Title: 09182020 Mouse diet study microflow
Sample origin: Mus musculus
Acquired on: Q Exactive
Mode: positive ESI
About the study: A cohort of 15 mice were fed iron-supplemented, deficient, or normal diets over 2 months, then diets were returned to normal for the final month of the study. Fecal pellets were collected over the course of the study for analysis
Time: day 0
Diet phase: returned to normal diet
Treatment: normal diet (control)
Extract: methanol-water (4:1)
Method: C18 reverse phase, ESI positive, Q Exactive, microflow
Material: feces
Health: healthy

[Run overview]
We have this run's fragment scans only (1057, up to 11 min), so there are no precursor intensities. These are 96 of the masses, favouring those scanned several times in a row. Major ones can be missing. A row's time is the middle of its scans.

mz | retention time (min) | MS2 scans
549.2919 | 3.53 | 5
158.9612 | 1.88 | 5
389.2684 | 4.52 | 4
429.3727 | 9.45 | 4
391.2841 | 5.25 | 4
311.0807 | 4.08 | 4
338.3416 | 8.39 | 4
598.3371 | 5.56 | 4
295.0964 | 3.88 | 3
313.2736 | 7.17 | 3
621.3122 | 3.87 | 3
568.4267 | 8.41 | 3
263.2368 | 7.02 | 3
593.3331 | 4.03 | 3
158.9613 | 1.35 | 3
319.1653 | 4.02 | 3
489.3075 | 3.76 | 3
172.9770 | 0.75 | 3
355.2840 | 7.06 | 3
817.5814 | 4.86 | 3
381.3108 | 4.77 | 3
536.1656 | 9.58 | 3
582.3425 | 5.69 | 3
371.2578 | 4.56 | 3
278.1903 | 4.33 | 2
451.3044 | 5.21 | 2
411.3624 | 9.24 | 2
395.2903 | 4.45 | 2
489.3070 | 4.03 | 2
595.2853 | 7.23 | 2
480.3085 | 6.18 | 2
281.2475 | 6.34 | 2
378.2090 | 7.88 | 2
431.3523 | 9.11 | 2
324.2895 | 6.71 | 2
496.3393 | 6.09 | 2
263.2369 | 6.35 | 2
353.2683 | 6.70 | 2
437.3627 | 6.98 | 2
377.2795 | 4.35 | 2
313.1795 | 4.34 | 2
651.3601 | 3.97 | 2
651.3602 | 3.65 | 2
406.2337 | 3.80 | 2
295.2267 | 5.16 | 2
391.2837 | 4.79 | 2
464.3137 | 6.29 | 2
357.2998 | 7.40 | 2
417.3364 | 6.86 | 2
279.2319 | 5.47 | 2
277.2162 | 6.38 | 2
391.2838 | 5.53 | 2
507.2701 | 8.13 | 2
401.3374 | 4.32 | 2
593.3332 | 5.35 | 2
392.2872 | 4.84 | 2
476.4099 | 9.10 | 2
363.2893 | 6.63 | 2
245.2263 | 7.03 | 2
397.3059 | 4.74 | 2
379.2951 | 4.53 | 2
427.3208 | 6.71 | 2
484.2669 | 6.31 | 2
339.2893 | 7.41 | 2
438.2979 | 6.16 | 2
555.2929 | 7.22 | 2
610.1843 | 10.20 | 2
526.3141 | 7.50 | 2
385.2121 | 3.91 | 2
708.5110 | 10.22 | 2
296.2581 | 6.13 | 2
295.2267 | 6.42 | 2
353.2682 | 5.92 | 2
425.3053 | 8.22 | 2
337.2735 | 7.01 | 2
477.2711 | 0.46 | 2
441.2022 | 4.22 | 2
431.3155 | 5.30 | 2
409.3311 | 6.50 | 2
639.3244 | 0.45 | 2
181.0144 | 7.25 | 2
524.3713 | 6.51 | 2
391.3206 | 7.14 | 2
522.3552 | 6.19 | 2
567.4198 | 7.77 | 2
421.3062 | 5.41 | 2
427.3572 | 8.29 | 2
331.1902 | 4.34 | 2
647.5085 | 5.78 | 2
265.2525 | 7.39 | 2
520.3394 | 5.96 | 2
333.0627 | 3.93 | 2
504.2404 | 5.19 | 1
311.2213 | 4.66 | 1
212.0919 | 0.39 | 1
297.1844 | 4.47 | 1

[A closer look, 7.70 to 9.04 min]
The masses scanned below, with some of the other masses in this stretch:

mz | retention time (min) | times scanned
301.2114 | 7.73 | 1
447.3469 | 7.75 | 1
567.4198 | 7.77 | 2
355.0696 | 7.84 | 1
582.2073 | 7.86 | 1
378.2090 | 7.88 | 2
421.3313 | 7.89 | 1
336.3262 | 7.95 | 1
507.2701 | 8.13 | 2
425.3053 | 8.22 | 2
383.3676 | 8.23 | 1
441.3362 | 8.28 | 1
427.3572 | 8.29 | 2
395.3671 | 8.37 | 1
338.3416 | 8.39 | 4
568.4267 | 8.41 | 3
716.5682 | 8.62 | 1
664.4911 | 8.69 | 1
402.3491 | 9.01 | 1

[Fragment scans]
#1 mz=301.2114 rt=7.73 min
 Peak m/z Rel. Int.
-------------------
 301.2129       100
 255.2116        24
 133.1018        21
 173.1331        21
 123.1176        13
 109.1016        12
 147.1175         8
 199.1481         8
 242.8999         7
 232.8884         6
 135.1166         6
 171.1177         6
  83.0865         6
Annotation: By mass alone: 135.1166 C10H15+, 123.1176 C9H15+, 109.1016 C8H13+.

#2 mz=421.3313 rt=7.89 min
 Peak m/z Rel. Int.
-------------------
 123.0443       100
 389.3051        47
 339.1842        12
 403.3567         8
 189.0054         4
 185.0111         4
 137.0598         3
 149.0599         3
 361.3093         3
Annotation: Ion C26H45O4+, likely [M+H]+ of C26H44O4; structure open.
Peak assignments:
  123.0443 C7H7O2+
  389.3051 C25H41O3+ (loss of CH4O)

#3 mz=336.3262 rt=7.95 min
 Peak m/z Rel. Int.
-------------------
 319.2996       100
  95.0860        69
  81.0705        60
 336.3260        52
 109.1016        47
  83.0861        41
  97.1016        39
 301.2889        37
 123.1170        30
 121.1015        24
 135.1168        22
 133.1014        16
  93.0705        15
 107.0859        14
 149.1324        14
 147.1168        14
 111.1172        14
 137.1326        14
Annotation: Ion C22H42NO+, likely [M+H]+ of C22H41NO; structure open.
Peak assignments:
  81.0705 C6H9+
  83.0861 C6H11+
  93.0705 C7H9+
  95.0860 C7H11+
  97.1016 C7H13+
  107.0859 C8H11+
  109.1016 C8H13+
  111.1172 C8H15+
  123.1170 C9H15+
  133.1014 C10H13+
  135.1168 C10H15+
  137.1326 C10H17+ (loss of C12H25NO)
  147.1168 C11H15+
  149.1324 C11H17+ (loss of C11H25NO)
  301.2889 C22H37+ (loss of H2O + NH3)
  319.2996 C22H39O+ (loss of NH3)
  336.3260 precursor

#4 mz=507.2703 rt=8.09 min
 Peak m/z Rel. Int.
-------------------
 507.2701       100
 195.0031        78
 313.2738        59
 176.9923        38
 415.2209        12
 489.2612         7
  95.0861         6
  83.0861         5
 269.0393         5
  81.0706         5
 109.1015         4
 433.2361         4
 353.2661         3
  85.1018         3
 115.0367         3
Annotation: Lipid LPG 16:0 (C22H45O9P, [M+Na]+); chains and positions are not fixed.
Peak assignments:
  81.0706 C6H9+
  83.0861 C6H11+
  95.0861 C7H11+
  109.1015 C8H13+
  176.9923 C3H7NaO5P+
  195.0031 C3H9NaO6P+
  313.2738 C19H37O3+ (loss of C3H8NaO6P)
  353.2661 C19H38NaO4+ (loss of C3H7O5P)
  433.2361 C21H38O7P+
  489.2612 C22H43NaO8P+ (loss of H2O)
  507.2701 precursor

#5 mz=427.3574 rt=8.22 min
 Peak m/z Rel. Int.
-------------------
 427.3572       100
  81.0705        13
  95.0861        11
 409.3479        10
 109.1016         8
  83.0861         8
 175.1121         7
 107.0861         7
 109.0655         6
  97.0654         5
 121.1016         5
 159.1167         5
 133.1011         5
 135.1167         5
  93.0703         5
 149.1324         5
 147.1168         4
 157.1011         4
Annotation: Ion C29H47O2+, likely [M+H]+ of C29H46O2; structure open. Class: Steroids and steroid derivatives.
Peak assignments:
  81.0705 C6H9+
  83.0861 C6H11+
  93.0703 C7H9+
  95.0861 C7H11+
  97.0654 C6H9O+
  107.0861 C8H11+
  109.0655 C7H9O+
  109.1016 C8H13+
  133.1011 C10H13+
  135.1167 C10H15+
  147.1168 C11H15+
  149.1324 C11H17+
  157.1011 C12H13+
  159.1167 C12H15+
  175.1121 C12H15O+
  409.3479 C29H45O+ (loss of H2O)
  427.3572 precursor
Chance of each structure for C29H46O2 [M+H]+:
  Stigmast-4-ene-3,6-dione, CCC(CCC(C)C1CCC2C3CC(=O)C4=CC(=O)CCC4(C)C3CCC12C)C(C)C 0.39
  CCC(CCC(C)C1CCC2(C)C1CCC1C2CC(=O)C2=CC(=O)CCC21C)C(C)C 0.06
  Stigmast-5-ene-3,7-dione, CCC(CCC(C)C1CCC2C3C(=O)C=C4CC(=O)CCC4(C)C3CCC12C)C(C)C 0.03
  something else 0.52

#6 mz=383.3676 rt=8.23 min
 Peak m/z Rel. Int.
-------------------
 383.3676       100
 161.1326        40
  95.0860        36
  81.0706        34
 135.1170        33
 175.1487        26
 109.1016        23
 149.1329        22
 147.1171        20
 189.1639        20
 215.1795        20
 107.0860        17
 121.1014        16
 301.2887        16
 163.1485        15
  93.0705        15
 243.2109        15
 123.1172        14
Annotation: Composition C28H47+; not identified further. Class: Steroids and steroid derivatives.
Peak assignments:
  81.0706 C6H9+
  93.0705 C7H9+
  95.0860 C7H11+
  107.0860 C8H11+
  109.1016 C8H13+
  123.1172 C9H15+
  135.1170 C10H15+
  147.1171 C11H15+
  149.1329 C11H17+
  161.1326 C12H17+
  163.1485 C12H19+
  175.1487 C13H19+
  189.1639 C14H21+ (loss of C14H26)
  215.1795 C16H23+ (loss of C12H24)
  243.2109 C18H27+ (loss of C10H20)
  301.2887 C22H37+ (loss of C6H10)
  383.3676 precursor
Chance of each structure:
  Campesterol, CC(C)C(C)CCC(C)C1CCC2C3CC=C4CC(O)CCC4(C)C3CCC12C as [M+H-H2O]+ 0.26
  6alpha-hydroxycampestanol, CC(C)C(C)CCC(C)C1CCC2C3CC(O)C4CC(O)CCC4(C)C3CCC12C as [M+H-2H2O]+ 0.04
  something else 0.70

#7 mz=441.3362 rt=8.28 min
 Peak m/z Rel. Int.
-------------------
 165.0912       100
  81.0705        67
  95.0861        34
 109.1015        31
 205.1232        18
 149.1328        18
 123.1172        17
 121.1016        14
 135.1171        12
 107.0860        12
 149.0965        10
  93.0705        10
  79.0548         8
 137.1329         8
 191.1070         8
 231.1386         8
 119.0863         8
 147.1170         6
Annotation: Ion C29H45O3+, likely [M+H]+ of C29H44O3; structure open. Class: Prenol lipids.
Peak assignments:
  79.0548 C6H7+
  81.0705 C6H9+
  93.0705 C7H9+
  95.0861 C7H11+
  107.0860 C8H11+
  109.1015 C8H13+
  119.0863 C9H11+
  123.1172 C9H15+
  135.1171 C10H15+
  137.1329 C10H17+
  147.1170 C11H15+
  149.0965 C10H13O+
  149.1328 C11H17+
  165.0912 C10H13O2+
  191.1070 C12H15O2+
  205.1232 C13H17O2+
  231.1386 C15H19O2+
Chance of each structure for C29H44O3 [M+H]+:
  Vatiquinone, CC(C)=CCCC(C)=CCCC(C)=CCCC(C)(O)CCC1=C(C)C(=O)C(C)=C(C)C1=O 0.41
  13'-hydroxy-alpha-tocotrienol, CC(=CCCC(C)=CCCC(C)=CCCC1(C)CCc2c(C)c(O)c(C)c(C)c2O1)CO 0.13
  CC(C)=CCCC(C)=CCCC(C)=CCCC1(C)CCc2c(CO)c(O)c(C)c(C)c2O1 0.06
  something else 0.40

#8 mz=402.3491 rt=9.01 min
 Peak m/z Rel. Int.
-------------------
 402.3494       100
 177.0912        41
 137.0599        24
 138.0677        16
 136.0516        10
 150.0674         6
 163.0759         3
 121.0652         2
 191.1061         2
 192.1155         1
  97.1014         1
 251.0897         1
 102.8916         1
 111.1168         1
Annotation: Tentative formulas, best first: C23H49NO2P+ 0.12.

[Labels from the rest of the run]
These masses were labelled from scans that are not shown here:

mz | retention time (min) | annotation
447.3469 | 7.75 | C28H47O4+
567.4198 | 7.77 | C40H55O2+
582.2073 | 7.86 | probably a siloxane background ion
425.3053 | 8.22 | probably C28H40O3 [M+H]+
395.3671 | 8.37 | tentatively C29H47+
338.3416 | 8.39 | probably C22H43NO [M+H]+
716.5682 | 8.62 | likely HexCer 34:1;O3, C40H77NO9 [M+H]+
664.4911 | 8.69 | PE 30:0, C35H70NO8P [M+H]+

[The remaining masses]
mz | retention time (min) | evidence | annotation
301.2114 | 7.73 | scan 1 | unlabelled
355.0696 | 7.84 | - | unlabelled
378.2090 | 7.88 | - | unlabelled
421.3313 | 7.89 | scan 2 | probably C26H44O4 [M+H]+
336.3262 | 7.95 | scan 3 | probably C22H41NO [M+H]+
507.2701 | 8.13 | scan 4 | LPG 16:0, C22H45O9P [M+Na]+
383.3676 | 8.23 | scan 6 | C28H47+
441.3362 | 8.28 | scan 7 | probably C29H44O3 [M+H]+
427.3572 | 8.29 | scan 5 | probably C29H46O2 [M+H]+
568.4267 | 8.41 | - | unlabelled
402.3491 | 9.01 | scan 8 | unlabelled